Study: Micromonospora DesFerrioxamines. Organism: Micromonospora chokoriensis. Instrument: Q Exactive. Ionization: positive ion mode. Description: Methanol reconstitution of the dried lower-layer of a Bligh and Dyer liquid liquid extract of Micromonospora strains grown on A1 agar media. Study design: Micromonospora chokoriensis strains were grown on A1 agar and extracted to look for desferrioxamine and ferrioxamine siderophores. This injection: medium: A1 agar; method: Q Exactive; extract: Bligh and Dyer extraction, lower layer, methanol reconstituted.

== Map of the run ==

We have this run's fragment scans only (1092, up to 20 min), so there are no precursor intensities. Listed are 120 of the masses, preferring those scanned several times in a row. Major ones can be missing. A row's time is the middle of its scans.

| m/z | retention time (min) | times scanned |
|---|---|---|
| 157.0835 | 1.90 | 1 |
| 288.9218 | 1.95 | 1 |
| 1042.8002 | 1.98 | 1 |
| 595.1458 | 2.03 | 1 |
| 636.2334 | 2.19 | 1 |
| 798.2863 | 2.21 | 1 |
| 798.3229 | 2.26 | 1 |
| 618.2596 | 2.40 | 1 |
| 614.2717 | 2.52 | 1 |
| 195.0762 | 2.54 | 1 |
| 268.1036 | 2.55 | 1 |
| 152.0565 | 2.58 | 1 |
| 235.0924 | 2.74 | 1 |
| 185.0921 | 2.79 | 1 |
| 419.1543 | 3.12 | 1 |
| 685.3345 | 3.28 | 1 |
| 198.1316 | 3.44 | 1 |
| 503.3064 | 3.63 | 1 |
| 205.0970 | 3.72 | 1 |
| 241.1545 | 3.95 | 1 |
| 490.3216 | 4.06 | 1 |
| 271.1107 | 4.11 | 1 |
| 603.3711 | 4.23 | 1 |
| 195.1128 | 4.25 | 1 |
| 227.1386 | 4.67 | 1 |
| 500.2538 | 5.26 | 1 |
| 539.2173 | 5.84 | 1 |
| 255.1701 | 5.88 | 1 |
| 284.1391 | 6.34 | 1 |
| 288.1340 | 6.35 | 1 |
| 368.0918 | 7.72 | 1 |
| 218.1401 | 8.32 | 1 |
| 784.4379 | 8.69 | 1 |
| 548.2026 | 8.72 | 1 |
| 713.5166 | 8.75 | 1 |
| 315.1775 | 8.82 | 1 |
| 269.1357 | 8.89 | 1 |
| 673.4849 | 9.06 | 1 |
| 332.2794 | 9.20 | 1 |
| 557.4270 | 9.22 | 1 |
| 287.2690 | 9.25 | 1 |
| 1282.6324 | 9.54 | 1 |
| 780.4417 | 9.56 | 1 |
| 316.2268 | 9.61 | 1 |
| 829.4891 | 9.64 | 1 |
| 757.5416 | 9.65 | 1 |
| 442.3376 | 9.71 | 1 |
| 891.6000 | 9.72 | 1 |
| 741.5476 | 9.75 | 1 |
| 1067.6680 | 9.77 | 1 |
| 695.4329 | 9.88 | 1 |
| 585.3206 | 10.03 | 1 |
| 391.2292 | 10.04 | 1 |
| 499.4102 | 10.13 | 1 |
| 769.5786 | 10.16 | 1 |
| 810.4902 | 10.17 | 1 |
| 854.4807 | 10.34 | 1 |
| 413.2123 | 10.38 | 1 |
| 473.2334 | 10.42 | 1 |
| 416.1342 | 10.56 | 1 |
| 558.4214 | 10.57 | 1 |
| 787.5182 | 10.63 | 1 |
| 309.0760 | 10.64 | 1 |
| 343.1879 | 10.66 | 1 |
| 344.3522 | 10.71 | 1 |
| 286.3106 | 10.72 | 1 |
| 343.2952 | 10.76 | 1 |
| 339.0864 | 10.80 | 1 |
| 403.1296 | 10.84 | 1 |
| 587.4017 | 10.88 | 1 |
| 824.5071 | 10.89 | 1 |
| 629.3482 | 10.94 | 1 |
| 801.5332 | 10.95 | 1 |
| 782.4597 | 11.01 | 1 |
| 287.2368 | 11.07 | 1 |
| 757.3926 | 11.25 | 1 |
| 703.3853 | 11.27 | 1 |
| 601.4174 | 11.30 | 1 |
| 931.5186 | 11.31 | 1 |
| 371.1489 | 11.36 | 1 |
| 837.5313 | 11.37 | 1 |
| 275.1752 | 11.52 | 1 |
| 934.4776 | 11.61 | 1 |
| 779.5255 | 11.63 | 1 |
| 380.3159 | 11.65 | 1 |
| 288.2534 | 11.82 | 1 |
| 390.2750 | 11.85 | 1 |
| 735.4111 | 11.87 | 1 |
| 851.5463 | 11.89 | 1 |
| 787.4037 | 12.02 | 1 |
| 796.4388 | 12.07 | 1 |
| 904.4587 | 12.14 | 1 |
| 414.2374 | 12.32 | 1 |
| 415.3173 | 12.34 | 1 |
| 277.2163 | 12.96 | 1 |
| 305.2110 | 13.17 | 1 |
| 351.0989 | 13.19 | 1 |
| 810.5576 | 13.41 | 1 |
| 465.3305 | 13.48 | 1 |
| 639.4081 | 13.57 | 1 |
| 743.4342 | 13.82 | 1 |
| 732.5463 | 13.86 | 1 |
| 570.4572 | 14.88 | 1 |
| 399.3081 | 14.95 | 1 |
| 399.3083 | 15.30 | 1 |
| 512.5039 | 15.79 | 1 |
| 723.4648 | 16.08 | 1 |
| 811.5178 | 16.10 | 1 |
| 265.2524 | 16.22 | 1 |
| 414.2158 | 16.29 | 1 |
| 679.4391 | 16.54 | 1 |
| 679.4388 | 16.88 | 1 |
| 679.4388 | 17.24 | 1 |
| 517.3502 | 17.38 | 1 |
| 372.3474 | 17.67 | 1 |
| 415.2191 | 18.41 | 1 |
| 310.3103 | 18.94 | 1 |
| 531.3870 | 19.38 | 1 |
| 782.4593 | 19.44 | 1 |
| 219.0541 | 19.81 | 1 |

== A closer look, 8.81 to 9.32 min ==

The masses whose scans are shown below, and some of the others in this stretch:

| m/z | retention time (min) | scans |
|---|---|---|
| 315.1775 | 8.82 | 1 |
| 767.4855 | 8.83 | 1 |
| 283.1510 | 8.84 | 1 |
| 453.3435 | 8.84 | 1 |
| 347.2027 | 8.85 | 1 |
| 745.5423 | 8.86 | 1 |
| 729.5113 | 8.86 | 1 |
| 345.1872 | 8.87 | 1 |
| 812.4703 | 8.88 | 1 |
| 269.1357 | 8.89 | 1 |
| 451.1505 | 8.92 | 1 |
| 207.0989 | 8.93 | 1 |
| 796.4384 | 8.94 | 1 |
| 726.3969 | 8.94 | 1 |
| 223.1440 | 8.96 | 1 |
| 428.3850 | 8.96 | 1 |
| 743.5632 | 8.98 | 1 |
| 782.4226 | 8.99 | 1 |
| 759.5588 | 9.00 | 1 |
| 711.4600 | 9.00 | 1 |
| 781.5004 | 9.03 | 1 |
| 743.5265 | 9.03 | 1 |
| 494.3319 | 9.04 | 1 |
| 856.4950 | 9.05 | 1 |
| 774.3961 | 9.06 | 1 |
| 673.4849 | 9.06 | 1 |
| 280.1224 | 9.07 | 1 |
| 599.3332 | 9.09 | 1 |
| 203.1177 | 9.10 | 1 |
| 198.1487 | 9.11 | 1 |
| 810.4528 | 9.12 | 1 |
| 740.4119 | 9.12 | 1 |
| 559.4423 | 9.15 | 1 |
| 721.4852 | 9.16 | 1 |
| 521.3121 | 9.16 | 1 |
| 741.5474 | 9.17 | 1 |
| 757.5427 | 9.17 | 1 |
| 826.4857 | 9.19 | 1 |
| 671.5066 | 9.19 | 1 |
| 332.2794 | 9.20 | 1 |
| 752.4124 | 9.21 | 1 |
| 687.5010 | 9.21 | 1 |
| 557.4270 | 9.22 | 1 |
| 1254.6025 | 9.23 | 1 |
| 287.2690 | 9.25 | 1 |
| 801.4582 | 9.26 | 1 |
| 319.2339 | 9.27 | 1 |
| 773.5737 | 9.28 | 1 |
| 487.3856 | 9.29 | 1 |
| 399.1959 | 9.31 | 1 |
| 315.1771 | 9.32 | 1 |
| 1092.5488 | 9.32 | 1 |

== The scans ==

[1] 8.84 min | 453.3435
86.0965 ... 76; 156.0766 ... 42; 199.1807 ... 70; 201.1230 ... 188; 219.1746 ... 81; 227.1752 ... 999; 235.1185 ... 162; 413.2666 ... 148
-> The ion is C24H45N4O4+. Class: Carboxylic acids and derivatives.
Peak formulas, by exact mass: 86.0965 C5H12N+; 156.0766 C6H10N3O2+; 199.1807 C11H23N2O+; 201.1230 C9H17N2O3+; 219.1746 C15H23O+; 227.1752 C12H23N2O2+; 235.1185 C11H15N4O2+

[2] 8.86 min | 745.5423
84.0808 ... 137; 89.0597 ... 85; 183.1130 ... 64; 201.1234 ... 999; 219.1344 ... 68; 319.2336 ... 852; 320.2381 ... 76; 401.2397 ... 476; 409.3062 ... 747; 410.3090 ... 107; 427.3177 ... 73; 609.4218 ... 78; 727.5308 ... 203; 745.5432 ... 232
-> C37H73N6O9+; most likely C37H72N6O9 as [M+H]+. No structure assigned. Class: Fatty Acyls.
Peak formulas, by exact mass: 84.0808 C5H10N+; 183.1130 C9H15N2O2+; 201.1234 C9H17N2O3+; 319.2336 C14H31N4O4+; 401.2397 C18H33N4O6+; 427.3177 C23H43N2O5+; 727.5308 C37H71N6O8+ (H2O lost); 745.5432 precursor

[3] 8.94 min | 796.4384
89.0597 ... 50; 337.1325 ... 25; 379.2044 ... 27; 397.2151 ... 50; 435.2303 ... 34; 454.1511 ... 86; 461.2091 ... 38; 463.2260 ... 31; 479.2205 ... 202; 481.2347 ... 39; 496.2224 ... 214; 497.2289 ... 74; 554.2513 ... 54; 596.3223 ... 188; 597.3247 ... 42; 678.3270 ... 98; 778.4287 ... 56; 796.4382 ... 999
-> Precursor loses H2O to 778.4287. Fragments with one fitting formula: 89.0597 C4H9O2+. Commonly read as 89.0597 (polyethylene glycol unit), though other structures fit. No confident formula. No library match.

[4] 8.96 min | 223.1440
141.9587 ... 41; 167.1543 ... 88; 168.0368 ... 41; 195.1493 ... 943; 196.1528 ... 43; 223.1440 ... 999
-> The ion is C12H19N2O2+. Class: Carboxylic acids and derivatives.
Peak formulas, by exact mass: 167.1543 C10H19N2+ (C2O2 lost); 195.1493 C11H19N2O+ (CO lost); 223.1440 precursor

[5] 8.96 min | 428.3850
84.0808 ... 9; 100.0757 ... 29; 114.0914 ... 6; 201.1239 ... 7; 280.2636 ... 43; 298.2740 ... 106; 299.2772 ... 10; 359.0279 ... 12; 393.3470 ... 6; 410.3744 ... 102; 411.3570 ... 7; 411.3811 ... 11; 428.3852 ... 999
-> Best ion formula, uncertain: C24H50N3O3+.
Peak formulas, by exact mass: 84.0808 C5H10N+; 100.0757 C5H10NO+; 114.0914 C6H12NO+; 201.1239 C9H17N2O3+; 280.2636 C18H34NO+; 298.2740 C18H36NO2+; 393.3470 C24H45N2O2+ (H2O + NH3 lost); 410.3744 C24H48N3O2+ (H2O lost); 411.3570 C24H47N2O3+ (NH3 lost); 428.3852 precursor

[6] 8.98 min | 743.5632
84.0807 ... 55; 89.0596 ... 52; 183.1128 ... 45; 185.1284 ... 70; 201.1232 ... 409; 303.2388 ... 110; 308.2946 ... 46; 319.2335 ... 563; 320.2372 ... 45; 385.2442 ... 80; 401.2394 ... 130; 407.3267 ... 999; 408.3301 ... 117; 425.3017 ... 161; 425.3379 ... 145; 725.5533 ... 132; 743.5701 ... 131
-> [M+H]+ of C38H74N6O8; a weak lead is CC(C)CCCCCCCCCCCC(=O)N(O)CCCCCNC(=O)CCC(=O)N(O)CCCCCNC(=O)CCC(=O)N(O)CCCCCN or something close to it. Class: Fatty Acyls.
Peak formulas, by exact mass: 84.0807 C5H10N+; 183.1128 C9H15N2O2+; 185.1284 C9H17N2O2+; 201.1232 C9H17N2O3+; 303.2388 C14H31N4O3+; 308.2946 C20H38NO+; 319.2335 C14H31N4O4+; 385.2442 C18H33N4O5+; 401.2394 C18H33N4O6+; 407.3267 C24H43N2O3+; 425.3017 C23H41N2O5+; 425.3379 C24H45N2O4+; 725.5533 C38H73N6O7+ (H2O lost); 743.5701 precursor
Ranked candidates for C38H74N6O8 [M+H]+: CC(C)CCCCCCCCCCCC(=O)N(O)CCCCCNC(=O)CCC(=O)N(O)CCCCCNC(=O)CCC(=O)N(O)CCCCCN (36%); CCCCCCCCCCCCCCC(=O)N(O)CCCCCNC(=O)CCC(=O)N(O)CCCCCNC(=O)CCC(=O)N(O)CCCCCN (in silico) (4%); none of these (60%)

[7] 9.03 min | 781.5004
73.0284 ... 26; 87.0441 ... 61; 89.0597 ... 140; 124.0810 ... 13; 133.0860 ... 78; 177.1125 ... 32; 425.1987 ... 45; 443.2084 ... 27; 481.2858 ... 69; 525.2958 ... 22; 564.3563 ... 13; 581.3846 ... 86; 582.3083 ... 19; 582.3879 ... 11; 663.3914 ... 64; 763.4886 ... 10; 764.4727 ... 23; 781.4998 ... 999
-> Precursor loses NH3 to 764.4727. Fragments with one fitting formula: 133.0860 C6H13O3+, 89.0597 C4H9O2+, 87.0441 C4H7O2+, 73.0284 C3H5O2+. Commonly read as 133.0860 (polyethylene glycol unit), 89.0597 (polyethylene glycol unit), though other structures fit. No confident formula. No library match.

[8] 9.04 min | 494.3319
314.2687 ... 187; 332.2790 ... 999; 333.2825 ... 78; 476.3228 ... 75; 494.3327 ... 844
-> C24H48NO9+; most likely C24H47NO9 as [M+H]+. No structure assigned. Class: Fatty Acyls.
Peak formulas, by exact mass: 314.2687 C18H36NO3+; 332.2790 C18H38NO4+; 476.3228 C24H46NO8+ (H2O lost); 494.3327 precursor

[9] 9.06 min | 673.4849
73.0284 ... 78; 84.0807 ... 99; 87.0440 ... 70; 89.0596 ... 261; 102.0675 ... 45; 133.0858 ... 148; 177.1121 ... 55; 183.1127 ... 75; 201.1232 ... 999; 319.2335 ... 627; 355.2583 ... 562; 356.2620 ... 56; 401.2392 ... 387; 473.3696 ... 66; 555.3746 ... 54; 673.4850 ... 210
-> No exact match. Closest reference: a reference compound, CCCCCCCCCCCCCC(=O)N(O)CCCCCNC(=O)CCC(=O)N(O)CCCCCNC(=O)CCC(=O)N(O)CCCCCN ([M+H]+ 729.5484), shifted by -56.0626 (-C4H8). Formula C33H64N6O8, [M+H]+. The scaffold is a hypothesis.
Peak formulas, by exact mass: 183.1127 C9H15N2O2+; 201.1232 C9H17N2O3+; 355.2583 C19H35N2O4+; 401.2392 C18H33N4O6+; 555.3746 C28H51N4O7+; 673.4850 precursor

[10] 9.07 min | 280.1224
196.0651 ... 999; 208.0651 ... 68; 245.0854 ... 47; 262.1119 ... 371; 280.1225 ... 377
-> C12H18N5OS+; most likely C12H17N5OS as [M+H]+. No structure assigned.
Peak formulas, by exact mass: 196.0651 C7H10N5S+ (C5H8O lost); 208.0651 C8H10N5S+ (C4H8O lost); 245.0854 C12H13N4S+ (H2O + NH3 lost); 262.1119 C12H16N5S+ (H2O lost); 280.1225 precursor
Ranked candidates for C12H17N5OS [M+H]+: CSc1nc(NCC=C(C)CO)c2c(ncn2C)n1 (19%); CSc1nc(NCC=C(C)CO)c2ncn(C)c2n1 (in silico) (6%); CSc1nc(N(C)CC=C(C)CO)c2[nH]cnc2n1 (in silico) (4%); none of these (71%)

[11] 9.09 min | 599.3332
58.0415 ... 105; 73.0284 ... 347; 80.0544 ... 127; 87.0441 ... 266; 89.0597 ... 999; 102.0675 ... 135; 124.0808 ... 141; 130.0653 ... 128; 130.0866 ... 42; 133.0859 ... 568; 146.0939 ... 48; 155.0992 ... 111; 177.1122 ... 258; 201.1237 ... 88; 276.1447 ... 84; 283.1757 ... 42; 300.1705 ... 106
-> Fragments with one fitting formula: 133.0859 C6H13O3+, 130.0653 C9H8N+, 89.0597 C4H9O2+, 87.0441 C4H7O2+, 73.0284 C3H5O2+. Commonly read as 133.0859 (polyethylene glycol unit), 89.0597 (polyethylene glycol unit), though other structures fit. No confident formula. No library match.

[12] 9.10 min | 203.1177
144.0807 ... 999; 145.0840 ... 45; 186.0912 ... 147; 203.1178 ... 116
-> C12H15N2O+; most likely C12H14N2O as [M+H]+. No structure assigned. Class: Indoles and derivatives.
Peak formulas, by exact mass: 144.0807 C10H10N+ (C2H5NO lost); 186.0912 C12H12NO+ (NH3 lost); 203.1178 precursor
Ranked candidates for C12H14N2O [M+H]+: N-Acetyltryptamine, CC(=O)NCCc1c[nH]c2ccccc12 (19%); none of these (81%)

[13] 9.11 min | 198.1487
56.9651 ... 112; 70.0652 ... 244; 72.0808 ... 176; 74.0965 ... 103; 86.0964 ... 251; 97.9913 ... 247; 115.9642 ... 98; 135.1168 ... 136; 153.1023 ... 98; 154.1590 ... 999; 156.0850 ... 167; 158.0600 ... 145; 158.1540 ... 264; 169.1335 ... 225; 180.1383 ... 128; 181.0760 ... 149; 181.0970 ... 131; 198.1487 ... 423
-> The ion is C11H20NO2+.
Peak formulas, by exact mass: 70.0652 C4H8N+; 72.0808 C4H10N+; 74.0965 C4H12N+; 86.0964 C5H12N+; 135.1168 C10H15+ (CH5NO2 lost); 154.1590 C10H20N+ (CO2 lost); 180.1383 C11H18NO+ (H2O lost); 198.1487 precursor

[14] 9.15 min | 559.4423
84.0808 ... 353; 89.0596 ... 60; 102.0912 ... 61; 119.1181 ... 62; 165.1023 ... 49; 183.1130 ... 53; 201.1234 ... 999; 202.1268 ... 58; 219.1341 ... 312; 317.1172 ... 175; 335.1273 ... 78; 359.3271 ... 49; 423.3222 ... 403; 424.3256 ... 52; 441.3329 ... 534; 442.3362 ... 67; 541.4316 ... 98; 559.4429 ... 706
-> Fragments with one fitting formula: 119.1181 C5H15N2O+, 102.0912 C5H12NO+, 89.0596 C4H9O2+, 84.0808 C5H10N+. Commonly read as 84.0808 (lysine or pipecolate immonium), though other structures fit. Formula candidates: C29H59N4O6+ 0.23. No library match.

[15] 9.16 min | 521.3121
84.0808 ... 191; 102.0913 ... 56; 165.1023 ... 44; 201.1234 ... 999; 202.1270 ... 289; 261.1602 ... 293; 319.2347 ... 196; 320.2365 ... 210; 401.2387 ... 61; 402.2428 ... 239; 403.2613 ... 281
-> Fragments with one fitting formula: 102.0913 C5H12NO+, 84.0808 C5H10N+. Commonly read as 84.0808 (lysine or pipecolate immonium), though other structures fit. No confident formula. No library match.

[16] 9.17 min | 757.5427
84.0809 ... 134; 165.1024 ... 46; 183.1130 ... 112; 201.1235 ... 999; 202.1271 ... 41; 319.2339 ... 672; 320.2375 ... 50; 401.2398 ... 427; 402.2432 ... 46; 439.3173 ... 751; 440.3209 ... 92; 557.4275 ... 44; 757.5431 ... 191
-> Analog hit: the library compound | CCCCCCCCCCCCCC(=O)N(O)CCCCCNC(=O)CCC(=O)N(O)CCCCCNC(=O)CCC(=O)N(O)CCCCCN | [M+H]+ | delta +27.9949 | +CO. That gives C38H72N6O9 ([M+H]+). The link is tentative.
Peak formulas, by exact mass: 165.1024 C9H13N2O+; 183.1130 C9H15N2O2+; 201.1235 C9H17N2O3+; 401.2398 C18H33N4O6+; 439.3173 C24H43N2O5+; 757.5431 precursor

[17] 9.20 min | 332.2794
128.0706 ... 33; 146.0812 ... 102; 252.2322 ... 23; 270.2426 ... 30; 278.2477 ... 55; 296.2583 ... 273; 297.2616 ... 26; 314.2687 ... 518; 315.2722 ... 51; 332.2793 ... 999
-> C18H38NO4+; most likely C18H37NO4 as [M+H]+. No structure assigned.
Peak formulas, by exact mass: 128.0706 C6H10NO2+; 146.0812 C6H12NO3+; 252.2322 C16H30NO+; 270.2426 C16H32NO2+ (C2H6O2 lost); 278.2477 C18H32NO+ (3 H2O lost); 296.2583 C18H34NO2+ (2 H2O lost); 314.2687 C18H36NO3+ (H2O lost); 332.2793 precursor
Ranked candidates for C18H37NO4 [M+H]+: CCCCCCCCCCCCC(O)C1NC(CO)C(O)C1O (21%); batzellaside A, CCCCCCCCCCC(O)CC1CC(O)C(O)C(CO)N1 (18%); 1-dodecyl-2-(hydroxymethyl)piperidine-3,4,5-triol, CCCCCCCCCCCCN1CC(O)C(O)C(O)C1CO (7%); CCCCCCCCCCC(O)CC1NC(CO)C(O)CC1O (in silico) (3%); none of these (51%)

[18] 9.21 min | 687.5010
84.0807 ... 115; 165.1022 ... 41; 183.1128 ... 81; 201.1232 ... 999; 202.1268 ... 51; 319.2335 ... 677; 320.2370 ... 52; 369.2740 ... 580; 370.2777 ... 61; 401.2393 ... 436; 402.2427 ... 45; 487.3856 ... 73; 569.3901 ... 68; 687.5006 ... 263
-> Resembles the [M+H]+ spectrum of a known compound (CCCCCCCCCCCCCC(=O)N(O)CCCCCNC(=O)CCC(=O)N(O)CCCCCNC(=O)CCC(=O)N(O)CCCCCN, m/z 729.5484); the precursor differs by -C3H6. That gives C34H66N6O8 ([M+H]+). Probably C3H6 fewer (shorter chain); the site is not known. Treat the relationship as a lead only.
Peak formulas, by exact mass: 165.1022 C9H13N2O+; 183.1128 C9H15N2O2+; 201.1232 C9H17N2O3+; 369.2740 C20H37N2O4+; 401.2393 C18H33N4O6+; 569.3901 C29H53N4O7+; 687.5006 precursor

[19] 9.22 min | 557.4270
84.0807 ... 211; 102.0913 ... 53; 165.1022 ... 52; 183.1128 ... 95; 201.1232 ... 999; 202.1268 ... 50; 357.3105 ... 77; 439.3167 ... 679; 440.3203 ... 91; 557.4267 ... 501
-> Fragments with one fitting formula: 165.1022 C9H13N2O+, 102.0913 C5H12NO+, 84.0807 C5H10N+. Commonly read as 84.0807 (lysine or pipecolate immonium), though other structures fit. Formula candidates: C29H57N4O6+ 0.37. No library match.

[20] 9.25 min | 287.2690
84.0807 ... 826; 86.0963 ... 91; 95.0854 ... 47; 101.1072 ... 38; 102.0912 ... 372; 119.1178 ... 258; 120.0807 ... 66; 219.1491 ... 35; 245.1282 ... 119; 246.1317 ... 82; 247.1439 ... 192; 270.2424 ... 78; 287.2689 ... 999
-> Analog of Lys-C11:0 (CCCCCCCCCCC(=O)NC(CCCCN)C(=O)O); mass difference -27.9949, -CO. So [M+H]+ of C16H34N2O2. The link is tentative.
Peak formulas, by exact mass: 84.0807 C5H10N+; 95.0854 C7H11+; 101.1072 C5H13N2+; 102.0912 C5H12NO+; 119.1178 C5H15N2O+; 287.2689 precursor

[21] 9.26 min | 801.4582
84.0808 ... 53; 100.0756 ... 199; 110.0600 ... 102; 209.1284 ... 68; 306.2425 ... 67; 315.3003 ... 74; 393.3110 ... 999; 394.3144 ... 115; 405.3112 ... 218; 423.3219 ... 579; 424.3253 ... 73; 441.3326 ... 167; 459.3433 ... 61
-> Fragments with one fitting formula: 110.0600 C6H8NO+, 100.0756 C5H10NO+, 84.0808 C5H10N+. No confident formula. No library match.

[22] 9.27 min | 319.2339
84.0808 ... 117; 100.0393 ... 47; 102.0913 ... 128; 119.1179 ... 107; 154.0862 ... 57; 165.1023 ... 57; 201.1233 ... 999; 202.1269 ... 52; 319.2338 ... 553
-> C14H31N4O4+; most likely C14H30N4O4 as [M+H]+. No structure assigned.
Peak formulas, by exact mass: 84.0808 C5H10N+; 100.0393 C4H6NO2+; 102.0913 C5H12NO+; 119.1179 C5H15N2O+; 154.0862 C8H12NO2+; 165.1023 C9H13N2O+; 201.1233 C9H17N2O3+; 319.2338 precursor
Ranked candidates for C14H30N4O4 [M+H]+: NCCCCCN(O)C(=O)CCC(=O)NCCCCCNO (in silico) (17%); NCCCCCN(O)C(=O)CCC(=O)N(O)CCCCCN (in silico) (4%); none of these (79%)

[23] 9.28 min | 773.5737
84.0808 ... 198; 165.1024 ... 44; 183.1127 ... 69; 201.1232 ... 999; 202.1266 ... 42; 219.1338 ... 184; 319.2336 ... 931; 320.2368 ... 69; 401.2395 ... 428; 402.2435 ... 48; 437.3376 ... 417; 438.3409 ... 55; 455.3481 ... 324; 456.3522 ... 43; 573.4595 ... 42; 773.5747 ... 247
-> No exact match. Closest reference: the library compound, CCCCCCCCCCCCCC(=O)N(O)CCCCCNC(=O)CCC(=O)N(O)CCCCCNC(=O)CCC(=O)N(O)CCCCCN ([M+H]+ 729.5484), shifted by +44.0262 (+C2H4O). Ion C39H77N6O9+, neutral C39H76N6O9. The scaffold is a hypothesis.
Peak formulas, by exact mass: 165.1024 C9H13N2O+; 183.1127 C9H15N2O2+; 201.1232 C9H17N2O3+; 401.2395 C18H33N4O6+; 455.3481 C25H47N2O5+; 573.4595 C30H61N4O6+; 773.5747 precursor

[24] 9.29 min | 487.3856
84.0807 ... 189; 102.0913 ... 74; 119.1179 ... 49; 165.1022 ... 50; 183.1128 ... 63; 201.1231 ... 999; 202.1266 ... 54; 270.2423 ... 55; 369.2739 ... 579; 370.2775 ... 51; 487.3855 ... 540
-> Formula candidates: C25H51N4O5+ 0.73. The first would be C25H50N4O5 as [M+H]+. Under C25H51N4O5+: assigned ions: 369.2739 C20H37N2O4+, 270.2423 C16H32NO2+, 201.1231 C9H17N2O3+, 183.1128 C9H15N2O2+, 165.1022 C9H13N2O+, 119.1179 C5H15N2O+, 102.0913 C5H12NO+, 84.0807 C5H10N+. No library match.

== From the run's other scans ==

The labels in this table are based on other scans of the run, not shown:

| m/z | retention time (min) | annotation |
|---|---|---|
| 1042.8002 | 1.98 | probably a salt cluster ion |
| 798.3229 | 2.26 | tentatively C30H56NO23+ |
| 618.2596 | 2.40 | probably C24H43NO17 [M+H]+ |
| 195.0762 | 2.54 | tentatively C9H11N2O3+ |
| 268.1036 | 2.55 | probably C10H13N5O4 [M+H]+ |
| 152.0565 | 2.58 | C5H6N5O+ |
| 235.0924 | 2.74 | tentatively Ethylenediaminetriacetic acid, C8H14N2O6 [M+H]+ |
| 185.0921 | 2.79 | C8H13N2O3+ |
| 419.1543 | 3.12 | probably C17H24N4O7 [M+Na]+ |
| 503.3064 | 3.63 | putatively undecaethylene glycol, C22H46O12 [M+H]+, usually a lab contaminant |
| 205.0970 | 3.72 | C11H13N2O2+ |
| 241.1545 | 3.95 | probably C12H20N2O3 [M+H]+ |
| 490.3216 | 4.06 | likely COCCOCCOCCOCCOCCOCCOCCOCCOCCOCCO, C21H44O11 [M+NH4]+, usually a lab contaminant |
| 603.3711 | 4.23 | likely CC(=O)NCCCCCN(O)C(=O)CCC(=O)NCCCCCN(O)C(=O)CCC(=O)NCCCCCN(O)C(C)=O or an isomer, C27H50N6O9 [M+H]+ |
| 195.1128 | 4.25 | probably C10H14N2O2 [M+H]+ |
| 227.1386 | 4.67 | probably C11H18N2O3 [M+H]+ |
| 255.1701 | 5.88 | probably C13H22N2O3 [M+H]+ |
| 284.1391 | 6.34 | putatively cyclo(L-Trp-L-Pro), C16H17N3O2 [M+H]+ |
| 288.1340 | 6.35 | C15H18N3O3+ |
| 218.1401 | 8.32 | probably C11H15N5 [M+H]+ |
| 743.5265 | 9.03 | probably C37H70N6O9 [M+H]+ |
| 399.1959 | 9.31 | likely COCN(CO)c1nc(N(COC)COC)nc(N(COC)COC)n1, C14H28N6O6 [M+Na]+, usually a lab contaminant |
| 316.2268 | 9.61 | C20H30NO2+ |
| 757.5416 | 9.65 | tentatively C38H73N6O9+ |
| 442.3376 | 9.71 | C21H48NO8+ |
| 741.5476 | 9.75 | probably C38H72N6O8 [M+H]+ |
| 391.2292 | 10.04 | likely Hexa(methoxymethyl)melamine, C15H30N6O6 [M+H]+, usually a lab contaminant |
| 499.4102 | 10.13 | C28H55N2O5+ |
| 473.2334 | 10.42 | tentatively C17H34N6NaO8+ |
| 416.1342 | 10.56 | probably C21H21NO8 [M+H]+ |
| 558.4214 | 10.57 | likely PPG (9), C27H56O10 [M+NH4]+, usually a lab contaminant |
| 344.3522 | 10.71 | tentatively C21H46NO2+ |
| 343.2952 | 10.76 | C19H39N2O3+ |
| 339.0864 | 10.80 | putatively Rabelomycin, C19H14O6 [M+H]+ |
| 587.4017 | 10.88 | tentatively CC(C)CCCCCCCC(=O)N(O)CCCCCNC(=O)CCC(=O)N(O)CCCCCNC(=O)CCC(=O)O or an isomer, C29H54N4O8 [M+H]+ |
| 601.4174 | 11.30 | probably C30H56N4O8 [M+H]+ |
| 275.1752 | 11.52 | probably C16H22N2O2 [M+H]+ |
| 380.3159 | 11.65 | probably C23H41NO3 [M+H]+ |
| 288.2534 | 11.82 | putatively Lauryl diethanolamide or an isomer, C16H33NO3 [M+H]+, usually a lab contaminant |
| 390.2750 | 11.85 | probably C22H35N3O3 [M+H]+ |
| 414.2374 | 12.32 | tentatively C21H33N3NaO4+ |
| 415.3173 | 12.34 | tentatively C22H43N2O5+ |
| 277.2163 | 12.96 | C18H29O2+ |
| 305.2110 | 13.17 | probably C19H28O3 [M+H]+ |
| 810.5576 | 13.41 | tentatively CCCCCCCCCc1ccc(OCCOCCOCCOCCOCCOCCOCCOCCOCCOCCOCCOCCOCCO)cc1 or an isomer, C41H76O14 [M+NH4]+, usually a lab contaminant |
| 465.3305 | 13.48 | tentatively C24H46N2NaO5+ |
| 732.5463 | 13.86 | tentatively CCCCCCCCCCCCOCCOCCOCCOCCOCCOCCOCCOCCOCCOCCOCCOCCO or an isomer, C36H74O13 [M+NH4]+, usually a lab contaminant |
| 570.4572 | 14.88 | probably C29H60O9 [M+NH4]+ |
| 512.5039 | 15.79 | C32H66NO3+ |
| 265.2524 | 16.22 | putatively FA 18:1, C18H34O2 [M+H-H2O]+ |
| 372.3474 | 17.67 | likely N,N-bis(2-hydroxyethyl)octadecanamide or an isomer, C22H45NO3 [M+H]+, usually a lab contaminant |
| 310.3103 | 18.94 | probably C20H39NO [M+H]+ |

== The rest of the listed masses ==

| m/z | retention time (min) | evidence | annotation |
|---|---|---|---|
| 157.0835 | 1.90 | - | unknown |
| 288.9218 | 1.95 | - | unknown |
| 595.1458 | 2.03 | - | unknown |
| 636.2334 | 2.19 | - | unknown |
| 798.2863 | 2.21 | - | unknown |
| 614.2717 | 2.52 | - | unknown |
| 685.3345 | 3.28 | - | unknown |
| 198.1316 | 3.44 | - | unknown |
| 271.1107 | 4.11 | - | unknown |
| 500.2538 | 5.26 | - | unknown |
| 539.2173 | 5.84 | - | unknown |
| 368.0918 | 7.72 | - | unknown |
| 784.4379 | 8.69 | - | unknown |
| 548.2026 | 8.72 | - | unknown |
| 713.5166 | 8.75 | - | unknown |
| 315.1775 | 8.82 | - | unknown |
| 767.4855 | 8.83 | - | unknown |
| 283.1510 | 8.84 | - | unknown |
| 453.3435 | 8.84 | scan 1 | C24H45N4O4+ |
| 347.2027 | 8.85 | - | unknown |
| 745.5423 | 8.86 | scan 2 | probably C37H72N6O9 [M+H]+ |
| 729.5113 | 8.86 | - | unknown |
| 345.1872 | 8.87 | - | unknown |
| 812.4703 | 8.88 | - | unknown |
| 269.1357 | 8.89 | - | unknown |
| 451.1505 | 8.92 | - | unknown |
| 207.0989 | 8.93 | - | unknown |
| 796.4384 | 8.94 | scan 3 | unknown |
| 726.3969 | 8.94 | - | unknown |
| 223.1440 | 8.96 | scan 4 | C12H19N2O2+ |
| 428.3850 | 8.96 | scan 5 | tentatively C24H50N3O3+ |
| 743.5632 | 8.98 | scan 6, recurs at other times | tentatively CC(C)CCCCCCCCCCCC(=O)N(O)CCCCCNC(=O)CCC(=O)N(O)CCCCCNC(=O)CCC(=O)N(O)CCCCCN or an isomer, C38H74N6O8 [M+H]+ (perhaps background, or a peak's tail) |
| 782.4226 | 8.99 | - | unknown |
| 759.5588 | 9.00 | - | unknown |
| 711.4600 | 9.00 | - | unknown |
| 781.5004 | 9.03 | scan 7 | unknown |
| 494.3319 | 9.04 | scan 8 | probably C24H47NO9 [M+H]+ |
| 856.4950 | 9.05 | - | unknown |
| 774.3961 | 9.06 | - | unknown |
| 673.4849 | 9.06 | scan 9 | probably C33H64N6O8 [M+H]+ |
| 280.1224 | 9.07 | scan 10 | probably C12H17N5OS [M+H]+ |
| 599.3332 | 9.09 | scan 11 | unknown |
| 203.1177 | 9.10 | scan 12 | probably C12H14N2O [M+H]+ |
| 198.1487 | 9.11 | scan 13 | C11H20NO2+ |
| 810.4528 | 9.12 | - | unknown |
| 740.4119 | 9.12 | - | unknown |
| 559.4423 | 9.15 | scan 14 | unknown |
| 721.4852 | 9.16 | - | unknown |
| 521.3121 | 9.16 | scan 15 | unknown |
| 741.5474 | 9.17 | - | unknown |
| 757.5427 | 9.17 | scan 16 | probably C38H72N6O9 [M+H]+ |
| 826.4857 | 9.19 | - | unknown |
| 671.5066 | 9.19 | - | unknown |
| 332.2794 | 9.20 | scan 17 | probably C18H37NO4 [M+H]+ |
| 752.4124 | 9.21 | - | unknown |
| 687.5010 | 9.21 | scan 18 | probably C34H66N6O8 [M+H]+ |
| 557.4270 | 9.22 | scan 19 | unknown |
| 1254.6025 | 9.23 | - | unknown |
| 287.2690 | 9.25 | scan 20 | probably C16H34N2O2 [M+H]+ |
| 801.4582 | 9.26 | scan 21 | unknown |
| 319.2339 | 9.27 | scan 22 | probably C14H30N4O4 [M+H]+ |
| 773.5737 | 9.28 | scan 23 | probably C39H76N6O9 [M+H]+ |
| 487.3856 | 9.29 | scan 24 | unknown |
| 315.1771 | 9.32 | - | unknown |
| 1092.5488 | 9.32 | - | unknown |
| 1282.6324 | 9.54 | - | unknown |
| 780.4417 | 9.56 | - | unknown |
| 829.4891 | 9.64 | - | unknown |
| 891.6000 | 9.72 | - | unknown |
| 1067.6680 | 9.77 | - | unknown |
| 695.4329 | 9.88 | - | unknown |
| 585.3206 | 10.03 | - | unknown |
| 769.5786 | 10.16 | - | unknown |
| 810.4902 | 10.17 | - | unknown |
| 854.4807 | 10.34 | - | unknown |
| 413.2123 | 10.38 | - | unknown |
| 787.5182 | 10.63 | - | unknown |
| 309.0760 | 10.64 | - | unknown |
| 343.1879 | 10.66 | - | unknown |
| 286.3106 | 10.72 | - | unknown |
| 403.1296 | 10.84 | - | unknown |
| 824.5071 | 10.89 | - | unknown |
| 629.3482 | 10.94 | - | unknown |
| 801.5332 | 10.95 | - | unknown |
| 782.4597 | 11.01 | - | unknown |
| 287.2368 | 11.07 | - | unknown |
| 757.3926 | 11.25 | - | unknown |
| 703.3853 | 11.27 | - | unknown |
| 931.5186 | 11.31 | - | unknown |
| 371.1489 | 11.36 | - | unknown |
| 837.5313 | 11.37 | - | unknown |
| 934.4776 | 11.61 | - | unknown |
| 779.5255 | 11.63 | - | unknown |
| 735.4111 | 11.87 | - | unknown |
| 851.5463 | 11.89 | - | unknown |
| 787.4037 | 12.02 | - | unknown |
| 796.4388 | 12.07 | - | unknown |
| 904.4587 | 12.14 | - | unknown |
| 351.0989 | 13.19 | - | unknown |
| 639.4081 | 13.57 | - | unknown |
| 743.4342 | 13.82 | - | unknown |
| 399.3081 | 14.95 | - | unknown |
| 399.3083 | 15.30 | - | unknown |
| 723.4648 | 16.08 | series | probably an ethoxylated polymer, in a series 44.026 Da apart in neutral mass |
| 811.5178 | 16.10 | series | probably an ethoxylated polymer, in a series 44.026 Da apart in neutral mass |
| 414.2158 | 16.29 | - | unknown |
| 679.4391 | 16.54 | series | probably an ethoxylated polymer, in a series 44.026 Da apart in neutral mass |
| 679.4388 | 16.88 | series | probably an ethoxylated polymer, in a series 44.026 Da apart in neutral mass |
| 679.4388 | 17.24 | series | probably an ethoxylated polymer, in a series 44.026 Da apart in neutral mass |
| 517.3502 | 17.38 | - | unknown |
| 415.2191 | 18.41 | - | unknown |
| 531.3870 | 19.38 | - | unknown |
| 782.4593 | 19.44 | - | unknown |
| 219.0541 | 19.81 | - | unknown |